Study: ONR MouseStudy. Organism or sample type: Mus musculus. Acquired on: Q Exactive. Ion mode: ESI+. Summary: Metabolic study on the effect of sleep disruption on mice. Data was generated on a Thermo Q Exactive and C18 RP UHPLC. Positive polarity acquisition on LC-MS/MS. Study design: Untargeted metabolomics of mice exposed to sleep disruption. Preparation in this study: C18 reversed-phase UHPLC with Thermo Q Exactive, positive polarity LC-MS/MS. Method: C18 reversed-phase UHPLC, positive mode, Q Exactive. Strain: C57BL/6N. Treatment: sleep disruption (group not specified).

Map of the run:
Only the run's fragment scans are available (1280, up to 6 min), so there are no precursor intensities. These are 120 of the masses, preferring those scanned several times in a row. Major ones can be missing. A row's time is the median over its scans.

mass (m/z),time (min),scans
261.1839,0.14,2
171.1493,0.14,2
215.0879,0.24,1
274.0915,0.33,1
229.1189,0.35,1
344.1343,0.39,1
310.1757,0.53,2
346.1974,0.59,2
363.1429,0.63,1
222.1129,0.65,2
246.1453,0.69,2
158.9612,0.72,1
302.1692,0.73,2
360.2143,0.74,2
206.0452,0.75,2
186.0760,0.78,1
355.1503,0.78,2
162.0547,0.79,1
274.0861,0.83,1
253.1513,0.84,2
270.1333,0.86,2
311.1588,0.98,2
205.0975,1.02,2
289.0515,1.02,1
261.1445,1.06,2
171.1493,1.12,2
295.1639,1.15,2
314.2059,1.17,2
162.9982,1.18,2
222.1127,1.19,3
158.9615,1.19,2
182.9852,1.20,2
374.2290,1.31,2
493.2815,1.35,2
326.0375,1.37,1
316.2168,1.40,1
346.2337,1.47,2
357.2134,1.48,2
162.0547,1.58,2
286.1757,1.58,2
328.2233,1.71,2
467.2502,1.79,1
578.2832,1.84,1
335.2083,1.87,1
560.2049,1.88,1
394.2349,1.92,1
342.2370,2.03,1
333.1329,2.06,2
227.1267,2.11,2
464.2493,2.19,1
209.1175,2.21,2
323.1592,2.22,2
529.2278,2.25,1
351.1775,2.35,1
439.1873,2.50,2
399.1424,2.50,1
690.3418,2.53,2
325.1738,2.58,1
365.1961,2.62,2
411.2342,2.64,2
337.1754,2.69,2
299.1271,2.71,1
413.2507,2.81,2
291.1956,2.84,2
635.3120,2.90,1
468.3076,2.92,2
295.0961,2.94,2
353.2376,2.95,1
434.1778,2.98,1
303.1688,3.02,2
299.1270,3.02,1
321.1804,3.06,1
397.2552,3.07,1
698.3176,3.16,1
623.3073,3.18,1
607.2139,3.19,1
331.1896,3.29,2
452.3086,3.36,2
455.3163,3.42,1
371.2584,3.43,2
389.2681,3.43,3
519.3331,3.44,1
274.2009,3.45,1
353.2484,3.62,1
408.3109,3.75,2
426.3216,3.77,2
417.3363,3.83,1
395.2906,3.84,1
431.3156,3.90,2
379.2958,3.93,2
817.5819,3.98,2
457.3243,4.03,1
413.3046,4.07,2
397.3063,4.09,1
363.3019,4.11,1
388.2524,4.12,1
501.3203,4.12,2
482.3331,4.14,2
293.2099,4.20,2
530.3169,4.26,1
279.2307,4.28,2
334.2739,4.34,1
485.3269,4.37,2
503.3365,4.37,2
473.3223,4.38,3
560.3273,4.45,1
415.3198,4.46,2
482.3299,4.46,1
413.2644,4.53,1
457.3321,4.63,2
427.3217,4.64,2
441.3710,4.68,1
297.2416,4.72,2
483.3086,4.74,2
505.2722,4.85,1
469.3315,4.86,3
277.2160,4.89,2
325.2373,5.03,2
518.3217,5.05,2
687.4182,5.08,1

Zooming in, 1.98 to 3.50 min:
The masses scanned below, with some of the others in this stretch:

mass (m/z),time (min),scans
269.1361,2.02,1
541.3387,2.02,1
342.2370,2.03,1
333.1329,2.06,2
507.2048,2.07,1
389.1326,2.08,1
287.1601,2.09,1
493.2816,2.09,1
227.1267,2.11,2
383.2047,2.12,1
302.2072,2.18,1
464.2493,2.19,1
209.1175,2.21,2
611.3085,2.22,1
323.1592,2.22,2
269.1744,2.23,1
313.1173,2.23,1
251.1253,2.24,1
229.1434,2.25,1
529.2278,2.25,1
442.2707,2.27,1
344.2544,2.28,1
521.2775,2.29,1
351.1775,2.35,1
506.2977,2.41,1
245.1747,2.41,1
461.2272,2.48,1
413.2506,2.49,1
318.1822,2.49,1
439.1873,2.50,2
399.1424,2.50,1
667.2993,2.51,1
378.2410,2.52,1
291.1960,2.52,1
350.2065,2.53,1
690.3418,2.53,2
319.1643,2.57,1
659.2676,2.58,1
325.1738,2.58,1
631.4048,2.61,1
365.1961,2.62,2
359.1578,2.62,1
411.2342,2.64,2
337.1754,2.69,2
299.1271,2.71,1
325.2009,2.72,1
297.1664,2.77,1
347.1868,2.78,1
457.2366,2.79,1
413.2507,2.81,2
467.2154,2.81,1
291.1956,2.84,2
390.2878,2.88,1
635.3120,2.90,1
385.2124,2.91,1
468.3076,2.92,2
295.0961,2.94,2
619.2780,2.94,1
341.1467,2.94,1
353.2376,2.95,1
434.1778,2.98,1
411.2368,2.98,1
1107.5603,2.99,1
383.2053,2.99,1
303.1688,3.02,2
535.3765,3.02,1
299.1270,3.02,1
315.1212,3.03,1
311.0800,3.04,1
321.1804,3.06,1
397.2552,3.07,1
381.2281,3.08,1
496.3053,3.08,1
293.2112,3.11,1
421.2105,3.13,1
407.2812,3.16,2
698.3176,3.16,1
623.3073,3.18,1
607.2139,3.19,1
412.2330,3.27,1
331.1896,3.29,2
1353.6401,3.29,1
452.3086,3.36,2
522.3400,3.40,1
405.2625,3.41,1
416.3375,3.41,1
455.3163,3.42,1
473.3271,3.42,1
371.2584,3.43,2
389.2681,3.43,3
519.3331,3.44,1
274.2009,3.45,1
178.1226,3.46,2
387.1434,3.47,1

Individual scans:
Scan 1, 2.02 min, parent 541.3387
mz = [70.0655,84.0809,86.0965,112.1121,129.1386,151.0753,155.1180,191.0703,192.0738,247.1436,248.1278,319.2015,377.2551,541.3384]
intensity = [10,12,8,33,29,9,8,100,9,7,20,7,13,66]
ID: Likely formula C30H44N4O5 ([M+H]+, ion C30H45N4O5+).
Peak formulas, by exact mass: 70.0655 C4H8N+ | 84.0809 C5H10N+ | 86.0965 C5H12N+ | 112.1121 C7H14N+ | 129.1386 C7H17N2+ | 151.0753 C9H11O2+ | 155.1180 C8H15N2O+ | 191.0703 C11H11O3+ | 247.1436 C14H19N2O2+ | 248.1278 C14H18NO3+ | 319.2015 C18H27N2O3+ | 377.2551 C20H33N4O3+ | 541.3384 C30H45N4O5+ precursor

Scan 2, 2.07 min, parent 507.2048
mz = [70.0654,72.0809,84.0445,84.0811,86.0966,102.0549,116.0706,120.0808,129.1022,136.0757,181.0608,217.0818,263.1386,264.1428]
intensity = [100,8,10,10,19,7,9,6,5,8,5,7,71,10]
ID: Composition C23H31N4O9+; not identified further. Class: Polypeptides.
Peak formulas, by exact mass: 70.0654 C4H8N+ | 72.0809 C4H10N+ | 84.0445 C4H6NO+ | 84.0811 C5H10N+ | 86.0966 C5H12N+ | 102.0549 C4H8NO2+ | 116.0706 C5H10NO2+ | 120.0808 C8H10N+ | 129.1022 C6H13N2O+ | 136.0757 C8H10NO+ | 181.0608 C8H9N2O3+ | 217.0818 C8H13N2O5+ | 263.1386 C14H19N2O3+

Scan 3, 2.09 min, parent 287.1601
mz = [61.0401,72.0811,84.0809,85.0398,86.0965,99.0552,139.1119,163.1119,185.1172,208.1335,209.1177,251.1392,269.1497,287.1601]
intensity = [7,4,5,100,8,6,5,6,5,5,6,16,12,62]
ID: Ion formula probably C13H23N2O5+.
Peak formulas, by exact mass: 72.0811 C4H10N+ | 84.0809 C5H10N+ | 85.0398 C3H5N2O+ | 86.0965 C5H12N+ | 99.0552 C4H7N2O+ | 139.1119 C9H15O+ | 163.1119 C11H15O+ | 185.1172 C10H17O3+ | 208.1335 C12H18NO2+ loss of CH5NO3 | 209.1177 C12H17O3+ loss of CH6N2O2 | 251.1392 C13H19N2O3+ loss of 2 H2O | 269.1497 C13H21N2O4+ loss of H2O | 287.1601 C13H23N2O5+ precursor

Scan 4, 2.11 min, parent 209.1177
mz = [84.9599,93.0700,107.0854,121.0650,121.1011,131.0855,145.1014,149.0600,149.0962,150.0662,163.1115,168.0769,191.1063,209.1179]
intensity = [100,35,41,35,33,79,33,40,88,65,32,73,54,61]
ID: Neutral losses: H2O to 191.1063, CH2O2 to 163.1115, C2H4O2 to 149.0962, CH2O2 + H2O to 145.1014. By mass alone: 145.1014 C11H13+, 131.0855 C10H11+, 121.0650 C8H9O+, 107.0854 C8H11+, 93.0700 C7H9+. Formula: undetermined. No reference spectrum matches.

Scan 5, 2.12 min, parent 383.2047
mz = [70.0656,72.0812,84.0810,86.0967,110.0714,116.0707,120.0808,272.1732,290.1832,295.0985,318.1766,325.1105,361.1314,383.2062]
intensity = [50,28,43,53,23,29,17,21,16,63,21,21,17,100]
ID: By mass alone: 120.0808 C8H10N+, 116.0707 C5H10NO2+, 86.0967 C5H12N+, 84.0810 C5H10N+, 72.0812 C4H10N+, 70.0656 C4H8N+. Commonly read as 120.0808 (phenylalanine immonium), 86.0967 (leucine or isoleucine immonium), 84.0810 (lysine or pipecolate immonium), though other structures fit. Formula: undetermined. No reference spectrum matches.

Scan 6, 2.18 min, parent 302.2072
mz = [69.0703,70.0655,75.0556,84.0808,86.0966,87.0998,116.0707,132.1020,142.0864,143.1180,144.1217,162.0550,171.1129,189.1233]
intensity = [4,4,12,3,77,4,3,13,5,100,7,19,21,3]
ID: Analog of Gly-Ile (CCC(C)C(NC(=O)CN)C(=O)O); mass difference +113.0841, +C6H11NO. That gives C14H27N3O4 ([M+H]+). The formula is firmer than the structure.
Peak formulas, by exact mass: 69.0703 C5H9+ | 70.0655 C4H8N+ | 75.0556 C2H7N2O+ | 84.0808 C5H10N+ | 86.0966 C5H12N+ | 116.0707 C5H10NO2+ | 132.1020 C6H14NO2+ | 143.1180 C7H15N2O+ | 171.1129 C8H15N2O2+ | 189.1233 C8H17N2O3+

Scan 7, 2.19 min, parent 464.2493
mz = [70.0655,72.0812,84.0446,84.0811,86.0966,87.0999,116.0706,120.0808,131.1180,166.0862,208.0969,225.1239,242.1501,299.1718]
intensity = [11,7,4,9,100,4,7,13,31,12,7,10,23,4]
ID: Likely formula C22H33N5O6 ([M+H]+, ion C22H34N5O6+). Class: Polypeptides.
Peak formulas, by exact mass: 70.0655 C4H8N+ | 72.0812 C4H10N+ | 84.0446 C4H6NO+ | 84.0811 C5H10N+ | 86.0966 C5H12N+ | 116.0706 C5H10NO2+ | 120.0808 C8H10N+ | 131.1180 C6H15N2O+ | 166.0862 C9H12NO2+ | 208.0969 C11H14NO3+ | 225.1239 C11H17N2O3+ | 242.1501 C11H20N3O3+ | 299.1718 C13H23N4O4+
Chance of each structure for C22H33N5O6 [M+H]+: CC(C)CC(N)C(=O)NC(CCC(N)=O)C(=O)NCC(=O)NC(Cc1ccccc1)C(=O)O (in silico): 0.13 | CCC(C)C(N)C(=O)NC(CCC(N)=O)C(=O)NCC(=O)NC(Cc1ccccc1)C(=O)O (in silico): 0.04 | other: 0.83

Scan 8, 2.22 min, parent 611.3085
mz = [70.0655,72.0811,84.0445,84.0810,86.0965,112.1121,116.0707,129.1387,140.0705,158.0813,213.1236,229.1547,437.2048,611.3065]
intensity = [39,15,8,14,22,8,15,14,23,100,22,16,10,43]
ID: By mass alone: 129.1387 C7H17N2+, 116.0707 C5H10NO2+, 112.1121 C7H14N+, 86.0965 C5H12N+, 84.0810 C5H10N+, 84.0445 C4H6NO+, 72.0811 C4H10N+, 70.0655 C4H8N+. Commonly read as 86.0965 (leucine or isoleucine immonium), 70.0655 (proline immonium), though other structures fit. Formula: undetermined. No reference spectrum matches.

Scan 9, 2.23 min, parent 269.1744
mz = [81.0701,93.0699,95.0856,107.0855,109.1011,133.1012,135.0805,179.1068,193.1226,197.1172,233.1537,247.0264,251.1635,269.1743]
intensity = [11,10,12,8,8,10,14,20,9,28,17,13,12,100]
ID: Formula only (level 4): ion C15H25O4+; adduct uncertain.
Peak formulas, by exact mass: 81.0701 C6H9+ | 93.0699 C7H9+ | 95.0856 C7H11+ | 107.0855 C8H11+ | 109.1011 C8H13+ | 135.0805 C9H11O+ | 179.1068 C11H15O2+ loss of C4H10O2 | 193.1226 C12H17O2+ loss of C3H8O2 | 197.1172 C11H17O3+ loss of C4H8O | 233.1537 C15H21O2+ loss of 2 H2O | 251.1635 C15H23O3+ loss of H2O | 269.1743 C15H25O4+ precursor

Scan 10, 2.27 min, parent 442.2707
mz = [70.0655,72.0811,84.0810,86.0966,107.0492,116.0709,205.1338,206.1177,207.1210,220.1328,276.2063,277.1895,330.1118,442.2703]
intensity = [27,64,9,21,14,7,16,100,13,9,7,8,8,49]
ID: Likely formula C25H35N3O4 ([M+H]+, ion C25H36N3O4+). Class: Phenols.
Peak formulas, by exact mass: 70.0655 C4H8N+ | 72.0811 C4H10N+ | 84.0810 C5H10N+ | 86.0966 C5H12N+ | 107.0492 C7H7O+ | 116.0709 C5H10NO2+ | 205.1338 C12H17N2O+ | 206.1177 C12H16NO2+ | 220.1328 C13H18NO2+ | 276.2063 C16H26N3O+ | 442.2703 C25H36N3O4+ precursor
Chance of each structure for C25H35N3O4 [M+H]+: NCCCCN(CCCNC(=O)CCc1ccc(O)cc1)C(=O)CCc1ccc(O)cc1 (in silico): 0.17 | O=C(CCc1ccc(O)cc1)NCCCCNCCCNC(=O)CCc1ccc(O)cc1 (in silico): 0.03 | other: 0.80

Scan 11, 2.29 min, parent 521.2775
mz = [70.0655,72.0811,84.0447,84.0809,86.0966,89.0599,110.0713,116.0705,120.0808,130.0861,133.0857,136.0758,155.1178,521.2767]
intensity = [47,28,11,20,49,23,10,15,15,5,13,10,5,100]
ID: By mass alone: 120.0808 C8H10N+, 116.0705 C5H10NO2+, 89.0599 C4H9O2+, 86.0966 C5H12N+, 84.0809 C5H10N+, 84.0447 C4H6NO+, 72.0811 C4H10N+, 70.0655 C4H8N+. Commonly read as 120.0808 (phenylalanine immonium), 89.0599 (polyethylene glycol unit), 86.0966 (leucine or isoleucine immonium), though other structures fit. Formula: undetermined. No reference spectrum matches.

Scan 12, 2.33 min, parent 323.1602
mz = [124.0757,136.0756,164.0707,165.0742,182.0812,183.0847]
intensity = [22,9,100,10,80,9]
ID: Ion formula probably C16H23N2O5+.
Peak formulas, by exact mass: 124.0757 C7H10NO+ | 136.0756 C8H10NO+ | 164.0707 C9H10NO2+ | 182.0812 C9H12NO3+

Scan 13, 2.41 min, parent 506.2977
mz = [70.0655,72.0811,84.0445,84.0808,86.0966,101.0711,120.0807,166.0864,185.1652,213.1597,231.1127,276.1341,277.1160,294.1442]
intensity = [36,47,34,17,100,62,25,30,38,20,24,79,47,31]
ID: Likely formula C25H39N5O6 ([M+H]+, ion C25H40N5O6+). Class: Polypeptides.
Peak formulas, by exact mass: 70.0655 C4H8N+ | 72.0811 C4H10N+ | 84.0445 C4H6NO+ | 84.0808 C5H10N+ | 86.0966 C5H12N+ | 101.0711 C4H9N2O+ | 120.0807 C8H10N+ | 166.0864 C9H12NO2+ | 185.1652 C10H21N2O+ | 213.1597 C11H21N2O2+ | 231.1127 C13H15N2O2+ | 276.1341 C14H18N3O3+ | 277.1160 C9H17N4O6+ | 294.1442 C14H20N3O4+
Chance of each structure for C25H39N5O6 [M+H]+: CCC(C)C(N)C(=O)NC(C(=O)NC(CCC(N)=O)C(=O)NC(Cc1ccccc1)C(=O)O)C(C)C (in silico): 0.20 | other: 0.80

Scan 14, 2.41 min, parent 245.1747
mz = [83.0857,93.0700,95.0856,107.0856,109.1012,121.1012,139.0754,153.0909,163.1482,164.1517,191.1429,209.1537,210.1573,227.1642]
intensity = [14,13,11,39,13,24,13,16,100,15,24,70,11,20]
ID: Likely formula C13H24O4 ([M+H]+, ion C13H25O4+).
Peak formulas, by exact mass: 83.0857 C6H11+ | 93.0700 C7H9+ | 95.0856 C7H11+ | 107.0856 C8H11+ | 109.1012 C8H13+ | 163.1482 C12H19+ | 191.1429 C13H19O+ loss of 3 H2O | 209.1537 C13H21O2+ loss of 2 H2O | 227.1642 C13H23O3+ loss of H2O

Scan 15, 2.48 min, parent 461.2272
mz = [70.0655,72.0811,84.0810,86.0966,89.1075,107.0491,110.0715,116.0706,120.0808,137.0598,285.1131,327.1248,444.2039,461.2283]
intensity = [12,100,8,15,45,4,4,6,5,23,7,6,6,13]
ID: Tentative formulas, best first: C24H33N2O7+ 0.67. Under C24H33N2O7+: fragments: 444.2039 C24H30NO7+, 285.1131 C17H17O4+, 137.0598 C8H9O2+, 120.0808 C8H10N+, 116.0706 C5H10NO2+, 107.0491 C7H7O+, 89.1075 C4H13N2+, 86.0966 C5H12N+, 84.0810 C5H10N+, 72.0811 C4H10N+, 70.0655 C4H8N+. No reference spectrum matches.

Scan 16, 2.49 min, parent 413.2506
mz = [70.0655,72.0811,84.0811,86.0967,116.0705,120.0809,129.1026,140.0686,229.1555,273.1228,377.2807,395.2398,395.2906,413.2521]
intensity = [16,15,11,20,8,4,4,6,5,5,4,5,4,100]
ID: Neutral losses: H2O to 395.2398. By mass alone: 129.1026 C6H13N2O+, 120.0809 C8H10N+, 116.0705 C5H10NO2+, 86.0967 C5H12N+, 84.0811 C5H10N+, 72.0811 C4H10N+, 70.0655 C4H8N+. Commonly read as 120.0809 (phenylalanine immonium), 86.0967 (leucine or isoleucine immonium), 84.0811 (lysine or pipecolate immonium), though other structures fit. Tentative formulas, best first: C18H33N6O5+ 0.22. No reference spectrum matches.

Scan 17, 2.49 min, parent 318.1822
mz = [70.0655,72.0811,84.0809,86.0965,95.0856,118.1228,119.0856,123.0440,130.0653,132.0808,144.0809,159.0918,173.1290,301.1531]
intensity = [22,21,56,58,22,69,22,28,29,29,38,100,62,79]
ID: Ion formula probably C17H24N3O3+.
Peak formulas, by exact mass: 70.0655 C4H8N+ | 72.0811 C4H10N+ | 84.0809 C5H10N+ | 86.0965 C5H12N+ | 95.0856 C7H11+ | 118.1228 C6H16NO+ | 119.0856 C9H11+ | 123.0440 C7H7O2+ | 130.0653 C9H8N+ | 132.0808 C9H10N+ | 144.0809 C10H10N+ | 159.0918 C10H11N2+ | 173.1290 C8H17N2O2+ | 301.1531 C17H21N2O3+ loss of NH3

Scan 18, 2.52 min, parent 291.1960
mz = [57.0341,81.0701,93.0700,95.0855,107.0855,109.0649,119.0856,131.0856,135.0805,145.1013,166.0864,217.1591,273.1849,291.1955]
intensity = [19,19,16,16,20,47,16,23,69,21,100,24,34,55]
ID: Composition C18H27O3+; not identified further.
Peak formulas, by exact mass: 57.0341 C3H5O+ | 81.0701 C6H9+ | 93.0700 C7H9+ | 95.0855 C7H11+ | 107.0855 C8H11+ | 109.0649 C7H9O+ | 119.0856 C9H11+ | 131.0856 C10H11+ | 135.0805 C9H11O+ | 145.1013 C11H13+ | 217.1591 C15H21O+ loss of C3H6O2 | 273.1849 C18H25O2+ loss of H2O | 291.1955 C18H27O3+ precursor

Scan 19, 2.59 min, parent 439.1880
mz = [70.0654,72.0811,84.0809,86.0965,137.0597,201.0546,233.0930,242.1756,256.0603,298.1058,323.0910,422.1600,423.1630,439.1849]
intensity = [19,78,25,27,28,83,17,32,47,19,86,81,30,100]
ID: Ion formula probably C24H27N2O6+. A better scan would help confirm this.
Peak formulas, by exact mass: 70.0654 C4H8N+ | 72.0811 C4H10N+ | 84.0809 C5H10N+ | 86.0965 C5H12N+ | 137.0597 C8H9O2+ | 201.0546 C12H9O3+ | 233.0930 C12H13N2O3+ | 256.0603 C14H10NO4+ | 298.1058 C17H16NO4+ | 323.0910 C19H15O5+ | 422.1600 C24H24NO6+ loss of NH3 | 439.1849 C24H27N2O6+ precursor

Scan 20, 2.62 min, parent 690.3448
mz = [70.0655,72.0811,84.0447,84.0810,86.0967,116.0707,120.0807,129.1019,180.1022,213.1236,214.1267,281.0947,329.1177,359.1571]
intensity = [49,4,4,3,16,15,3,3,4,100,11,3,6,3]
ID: By mass alone: 116.0707 C5H10NO2+, 86.0967 C5H12N+, 70.0655 C4H8N+. Commonly read as 86.0967 (leucine or isoleucine immonium), 70.0655 (proline immonium), though other structures fit. Formula: undetermined. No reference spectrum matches.

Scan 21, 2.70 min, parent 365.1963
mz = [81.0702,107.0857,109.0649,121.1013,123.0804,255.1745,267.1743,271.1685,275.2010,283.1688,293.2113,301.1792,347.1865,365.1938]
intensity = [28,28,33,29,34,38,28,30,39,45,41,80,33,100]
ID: Neutral losses: H2O to 347.1865, CH2O2 + H2O to 301.1792. By mass alone: 107.0857 C8H11+, 81.0702 C6H9+. Formula: undetermined. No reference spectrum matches.

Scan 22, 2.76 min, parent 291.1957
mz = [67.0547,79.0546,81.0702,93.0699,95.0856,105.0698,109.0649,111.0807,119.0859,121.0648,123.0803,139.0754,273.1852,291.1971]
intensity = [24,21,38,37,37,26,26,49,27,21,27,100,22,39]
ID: Neutral losses: H2O to 273.1852. By mass alone: 119.0859 C9H11+, 111.0807 C7H11O+, 105.0698 C8H9+, 95.0856 C7H11+, 93.0699 C7H9+, 81.0702 C6H9+, 79.0546 C6H7+, 67.0547 C5H7+. Formula: undetermined. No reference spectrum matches.

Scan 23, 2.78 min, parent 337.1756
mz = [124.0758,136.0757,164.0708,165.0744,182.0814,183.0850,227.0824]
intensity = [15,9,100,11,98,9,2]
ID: Ion formula probably C17H25N2O5+. This ion alone may not settle the call.
Peak formulas, by exact mass: 124.0758 C7H10NO+ | 136.0757 C8H10NO+ | 164.0708 C9H10NO2+ | 182.0814 C9H12NO3+

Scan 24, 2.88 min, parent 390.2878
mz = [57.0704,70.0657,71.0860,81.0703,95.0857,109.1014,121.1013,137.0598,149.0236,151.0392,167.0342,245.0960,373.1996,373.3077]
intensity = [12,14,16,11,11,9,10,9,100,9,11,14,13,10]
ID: By mass alone: 109.1014 C8H13+, 95.0857 C7H11+, 81.0703 C6H9+, 71.0860 C5H11+, 70.0657 C4H8N+, 57.0704 C4H9+. Formula: undetermined. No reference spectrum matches.

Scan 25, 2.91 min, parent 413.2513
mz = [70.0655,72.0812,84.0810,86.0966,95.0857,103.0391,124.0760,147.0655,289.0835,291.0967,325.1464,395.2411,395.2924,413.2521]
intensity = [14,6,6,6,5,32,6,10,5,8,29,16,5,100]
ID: Neutral losses: H2O to 395.2411. By mass alone: 124.0760 C7H10NO+, 103.0391 C4H7O3+, 95.0857 C7H11+, 86.0966 C5H12N+, 84.0810 C5H10N+, 72.0812 C4H10N+, 70.0655 C4H8N+. Commonly read as 86.0966 (leucine or isoleucine immonium), 84.0810 (lysine or pipecolate immonium), 70.0655 (proline immonium), though other structures fit. Formula: undetermined. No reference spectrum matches.

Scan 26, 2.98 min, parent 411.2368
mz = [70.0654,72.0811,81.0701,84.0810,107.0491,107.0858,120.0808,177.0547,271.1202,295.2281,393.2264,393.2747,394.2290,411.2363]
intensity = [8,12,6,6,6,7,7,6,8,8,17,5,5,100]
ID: Neutral losses: H2O to 393.2264. By mass alone: 120.0808 C8H10N+, 107.0858 C8H11+, 84.0810 C5H10N+, 81.0701 C6H9+, 72.0811 C4H10N+, 70.0654 C4H8N+. Commonly read as 120.0808 (phenylalanine immonium), 84.0810 (lysine or pipecolate immonium), 70.0654 (proline immonium), though other structures fit. Tentative formulas, best first: C23H31N4O3+ 0.09. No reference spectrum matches.

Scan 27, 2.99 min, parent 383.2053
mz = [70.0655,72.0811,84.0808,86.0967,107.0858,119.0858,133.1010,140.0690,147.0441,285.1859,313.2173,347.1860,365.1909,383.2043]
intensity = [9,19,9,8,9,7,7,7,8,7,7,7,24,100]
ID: Neutral losses: 2 H2O to 347.1860. By mass alone: 119.0858 C9H11+, 107.0858 C8H11+, 86.0967 C5H12N+, 84.0808 C5H10N+, 72.0811 C4H10N+, 70.0655 C4H8N+. Commonly read as 86.0967 (leucine or isoleucine immonium), 84.0808 (lysine or pipecolate immonium), 70.0655 (proline immonium), though other structures fit. Formula: undetermined. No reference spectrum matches.

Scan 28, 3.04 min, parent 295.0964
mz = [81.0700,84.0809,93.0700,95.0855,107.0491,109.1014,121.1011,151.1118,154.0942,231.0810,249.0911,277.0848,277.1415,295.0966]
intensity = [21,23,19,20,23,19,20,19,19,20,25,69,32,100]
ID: Neutral losses: CH2O2 to 249.0911, CH2O2 + H2O to 231.0810. By mass alone: 109.1014 C8H13+, 95.0855 C7H11+, 93.0700 C7H9+, 84.0809 C5H10N+, 81.0700 C6H9+. Commonly read as 84.0809 (lysine or pipecolate immonium), though other structures fit. Formula: undetermined. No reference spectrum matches.

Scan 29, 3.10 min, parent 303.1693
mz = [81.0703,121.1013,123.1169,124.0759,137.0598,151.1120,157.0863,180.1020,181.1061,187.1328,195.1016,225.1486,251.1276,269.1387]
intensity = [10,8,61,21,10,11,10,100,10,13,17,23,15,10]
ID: Ion formula probably C17H23N2O3+.
Peak formulas, by exact mass: 81.0703 C6H9+ | 123.1169 C9H15+ | 124.0759 C7H10NO+ | 137.0598 C8H9O2+ | 151.1120 C10H15O+ | 157.0863 C8H13O3+ | 180.1020 C10H14NO2+ | 187.1328 C10H19O3+ | 195.1016 C11H15O3+ | 225.1486 C13H21O3+ loss of C4H2N2

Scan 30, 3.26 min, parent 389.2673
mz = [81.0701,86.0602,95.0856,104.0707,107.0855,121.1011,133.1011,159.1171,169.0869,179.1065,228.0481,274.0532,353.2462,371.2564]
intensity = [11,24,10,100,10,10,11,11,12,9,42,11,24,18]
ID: Ion formula probably C24H37O4+. Much of the strong signal is not assigned to this ion.

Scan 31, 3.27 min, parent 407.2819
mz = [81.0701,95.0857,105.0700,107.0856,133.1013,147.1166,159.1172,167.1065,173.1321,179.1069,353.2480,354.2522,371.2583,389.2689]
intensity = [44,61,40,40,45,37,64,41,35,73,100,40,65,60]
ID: By mass alone: 173.1321 C13H17+, 159.1172 C12H15+, 147.1166 C11H15+, 107.0856 C8H11+, 105.0700 C8H9+, 95.0857 C7H11+, 81.0701 C6H9+. Formula: undetermined. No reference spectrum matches.

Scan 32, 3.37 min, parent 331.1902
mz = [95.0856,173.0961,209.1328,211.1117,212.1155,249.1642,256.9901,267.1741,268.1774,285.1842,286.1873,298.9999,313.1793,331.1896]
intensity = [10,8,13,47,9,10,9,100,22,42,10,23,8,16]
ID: Tentatively 15-Hydroxy-7-oxodehydroabietic acid, CC(C)(O)c1ccc2c(c1)C(=O)CC1C(C)(C(=O)O)CCCC21C or a related isomer (C20H26O4, [M+H]+). Class: Prenol lipids.
Peak formulas, by exact mass: 95.0856 C7H11+ | 173.0961 C12H13O+ | 209.1328 C16H17+ | 211.1117 C15H15O+ | 249.1642 C19H21+ | 267.1741 C19H23O+ loss of CH2O2 + H2O | 285.1842 C19H25O2+ loss of CH2O2 | 313.1793 C20H25O3+ loss of H2O | 331.1896 C20H27O4+ precursor
Chance of each structure for C20H26O4 [M+H]+: 15-Hydroxy-7-oxodehydroabietic acid, CC(C)(O)c1ccc2c(c1)C(=O)CC1C(C)(C(=O)O)CCCC21C: 0.12 | C=C(CO)c1ccc2c(c1)C(O)CC1C(C)(C(=O)O)CCCC21C: 0.12 | other: 0.76

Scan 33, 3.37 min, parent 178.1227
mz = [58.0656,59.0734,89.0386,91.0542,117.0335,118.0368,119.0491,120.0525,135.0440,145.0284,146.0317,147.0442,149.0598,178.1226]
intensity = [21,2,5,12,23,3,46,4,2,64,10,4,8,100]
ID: Likely formula C11H16NO ([M]+, ion C11H16NO+).

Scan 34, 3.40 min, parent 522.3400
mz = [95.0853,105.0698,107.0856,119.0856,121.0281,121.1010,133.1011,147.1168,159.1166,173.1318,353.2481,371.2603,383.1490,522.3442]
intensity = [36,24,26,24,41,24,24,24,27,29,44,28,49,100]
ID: Ion formula probably C29H48NO7+.
Peak formulas, by exact mass: 95.0853 C7H11+ | 105.0698 C8H9+ | 107.0856 C8H11+ | 119.0856 C9H11+ | 121.0281 C7H5O2+ | 147.1168 C11H15+ | 159.1166 C12H15+ | 173.1318 C13H17+ | 522.3442 C29H48NO7+ precursor

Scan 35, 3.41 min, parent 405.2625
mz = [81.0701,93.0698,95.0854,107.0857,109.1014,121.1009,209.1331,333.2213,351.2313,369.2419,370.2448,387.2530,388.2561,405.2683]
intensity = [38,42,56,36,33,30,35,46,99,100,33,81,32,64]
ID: Neutral losses: H2O to 387.2530, 2 H2O to 369.2419, 3 H2O to 351.2313. By mass alone: 109.1014 C8H13+, 107.0857 C8H11+, 95.0854 C7H11+, 93.0698 C7H9+, 81.0701 C6H9+. Formula: undetermined. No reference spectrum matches.

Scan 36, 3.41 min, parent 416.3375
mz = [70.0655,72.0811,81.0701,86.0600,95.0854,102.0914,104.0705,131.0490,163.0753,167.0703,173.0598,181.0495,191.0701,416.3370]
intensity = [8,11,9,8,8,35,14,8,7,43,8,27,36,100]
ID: By mass alone: 104.0705 C4H10NO2+, 95.0854 C7H11+, 86.0600 C4H8NO+, 81.0701 C6H9+, 72.0811 C4H10N+, 70.0655 C4H8N+. Commonly read as 70.0655 (proline immonium), though other structures fit. Formula: undetermined. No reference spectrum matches.

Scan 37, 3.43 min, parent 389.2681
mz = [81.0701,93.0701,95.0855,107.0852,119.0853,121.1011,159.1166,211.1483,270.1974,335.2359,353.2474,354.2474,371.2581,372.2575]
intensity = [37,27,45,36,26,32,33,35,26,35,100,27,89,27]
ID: Likely formula C24H40O6 ([M+H-2H2O]+, ion C24H37O4+). Class: Steroids and steroid derivatives.
Peak formulas, by exact mass: 81.0701 C6H9+ | 93.0701 C7H9+ | 95.0855 C7H11+ | 107.0852 C8H11+ | 119.0853 C9H11+ | 159.1166 C12H15+ | 211.1483 C16H19+ | 270.1974 C19H26O+• | 335.2359 C24H31O+ loss of 3 H2O | 353.2474 C24H33O2+ loss of 2 H2O | 371.2581 C24H35O3+ loss of H2O
Chance of each structure: 3beta,7alpha,12alpha-Trihydroxychol-5-en-24-oic Acid, CC(CCC(=O)O)C1CCC2C3C(O)C=C4CC(O)CCC4(C)C3CC(O)C12C as [M+H-H2O]+: 0.11 | CC(CCC(=O)O)C1CCC2C3C(O)C(O)C4CC(O)CCC4(C)C3CC(O)C12C as [M+H-2H2O]+: 0.05 | CC(CCC(=O)O)C1CCC2C3C(=O)C(O)C4CC(O)CCC4(C)C3CCC12C as [M+H-H2O]+: 0.04 | other: 0.80

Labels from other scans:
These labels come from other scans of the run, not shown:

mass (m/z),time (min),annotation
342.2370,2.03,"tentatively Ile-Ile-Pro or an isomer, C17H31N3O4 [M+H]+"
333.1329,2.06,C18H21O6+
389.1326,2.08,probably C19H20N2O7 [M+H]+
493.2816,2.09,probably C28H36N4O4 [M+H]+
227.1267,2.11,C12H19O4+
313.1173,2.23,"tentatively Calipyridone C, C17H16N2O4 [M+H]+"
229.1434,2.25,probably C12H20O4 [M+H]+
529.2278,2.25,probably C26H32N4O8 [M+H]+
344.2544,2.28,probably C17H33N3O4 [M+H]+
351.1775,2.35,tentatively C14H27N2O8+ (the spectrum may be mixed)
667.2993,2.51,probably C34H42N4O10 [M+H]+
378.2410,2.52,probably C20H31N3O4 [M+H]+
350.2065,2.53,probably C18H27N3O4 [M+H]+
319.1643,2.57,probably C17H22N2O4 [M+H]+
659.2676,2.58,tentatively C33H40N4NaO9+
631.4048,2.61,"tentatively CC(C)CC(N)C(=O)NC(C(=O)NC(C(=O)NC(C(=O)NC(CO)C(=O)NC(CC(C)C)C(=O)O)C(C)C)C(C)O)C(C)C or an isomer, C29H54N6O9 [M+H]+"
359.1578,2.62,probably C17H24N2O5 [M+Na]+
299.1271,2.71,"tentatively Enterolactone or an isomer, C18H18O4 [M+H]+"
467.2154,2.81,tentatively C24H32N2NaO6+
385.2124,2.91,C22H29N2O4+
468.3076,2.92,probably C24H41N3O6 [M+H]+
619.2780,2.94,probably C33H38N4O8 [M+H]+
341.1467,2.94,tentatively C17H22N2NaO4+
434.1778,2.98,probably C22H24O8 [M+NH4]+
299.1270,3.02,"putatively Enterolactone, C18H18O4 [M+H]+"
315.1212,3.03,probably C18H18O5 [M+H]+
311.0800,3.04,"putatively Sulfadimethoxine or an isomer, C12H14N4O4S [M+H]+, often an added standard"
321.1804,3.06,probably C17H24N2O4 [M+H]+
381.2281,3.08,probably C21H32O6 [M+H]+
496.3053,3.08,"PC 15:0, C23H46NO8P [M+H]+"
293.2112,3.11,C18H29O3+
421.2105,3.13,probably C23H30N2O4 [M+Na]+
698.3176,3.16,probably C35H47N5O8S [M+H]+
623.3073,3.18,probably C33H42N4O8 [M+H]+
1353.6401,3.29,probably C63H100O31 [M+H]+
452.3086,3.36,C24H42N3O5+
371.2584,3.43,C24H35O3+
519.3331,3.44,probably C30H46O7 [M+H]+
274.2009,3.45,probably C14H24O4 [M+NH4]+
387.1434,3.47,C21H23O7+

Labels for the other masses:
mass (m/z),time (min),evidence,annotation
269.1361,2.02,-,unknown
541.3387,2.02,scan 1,probably C30H44N4O5 [M+H]+
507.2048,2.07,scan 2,C23H31N4O9+
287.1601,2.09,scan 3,tentatively C13H23N2O5+
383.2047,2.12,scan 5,unknown
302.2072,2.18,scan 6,probably C14H27N3O4 [M+H]+
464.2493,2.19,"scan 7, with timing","probably C22H33N5O6 [M+H]+, though it may just be [M+Na]+ of the molecule that gives 442.2707 (C25H35N3O4)"
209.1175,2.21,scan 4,unknown
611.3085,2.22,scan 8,unknown
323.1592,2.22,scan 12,tentatively C16H23N2O5+
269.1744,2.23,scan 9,C15H25O4+
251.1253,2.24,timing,probably [M+Na]+ of the molecule that gives 229.1434 (C12H20O4)
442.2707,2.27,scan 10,probably C25H35N3O4 [M+H]+
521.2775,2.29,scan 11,unknown
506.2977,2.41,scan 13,probably C25H39N5O6 [M+H]+
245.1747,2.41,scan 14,probably C13H24O4 [M+H]+
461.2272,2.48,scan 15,unknown
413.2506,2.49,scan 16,unknown
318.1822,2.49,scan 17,tentatively C17H24N3O3+
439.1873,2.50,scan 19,tentatively C24H27N2O6+
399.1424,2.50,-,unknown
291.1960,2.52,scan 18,C18H27O3+
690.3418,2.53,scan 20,unknown
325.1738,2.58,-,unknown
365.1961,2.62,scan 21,unknown
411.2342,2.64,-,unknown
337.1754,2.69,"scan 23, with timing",probably [M+H]+ of the molecule that gives 359.1578 (C17H24N2O5)
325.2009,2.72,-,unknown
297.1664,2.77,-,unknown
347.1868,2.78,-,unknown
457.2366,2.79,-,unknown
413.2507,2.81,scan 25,unknown
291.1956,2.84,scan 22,unknown
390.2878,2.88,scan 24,unknown
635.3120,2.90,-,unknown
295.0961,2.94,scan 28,unknown
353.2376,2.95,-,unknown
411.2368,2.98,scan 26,unknown
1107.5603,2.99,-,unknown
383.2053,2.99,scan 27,unknown
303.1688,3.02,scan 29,tentatively C17H23N2O3+
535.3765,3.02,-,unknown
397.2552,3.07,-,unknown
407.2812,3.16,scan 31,unknown
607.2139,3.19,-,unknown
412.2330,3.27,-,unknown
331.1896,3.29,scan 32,"tentatively 15-Hydroxy-7-oxodehydroabietic acid or an isomer, C20H26O4 [M+H]+"
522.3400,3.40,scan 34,tentatively C29H48NO7+
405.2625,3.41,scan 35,unknown
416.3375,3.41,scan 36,unknown
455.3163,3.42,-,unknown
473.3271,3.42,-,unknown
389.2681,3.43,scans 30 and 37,probably C24H40O6 [M+H-2H2O]+
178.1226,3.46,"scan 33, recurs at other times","probably C11H16NO [M]+ (perhaps background, or a peak's tail)"

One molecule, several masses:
- At 2.25 min, 2 masses probably come from one molecule, C12H20O4: 229.1434 [M+H]+ and 251.1253 [M+Na]+.
- At 2.62 min, 2 masses probably come from one molecule, C17H24N2O5: 359.1578 [M+Na]+ and 337.1754 [M+H]+.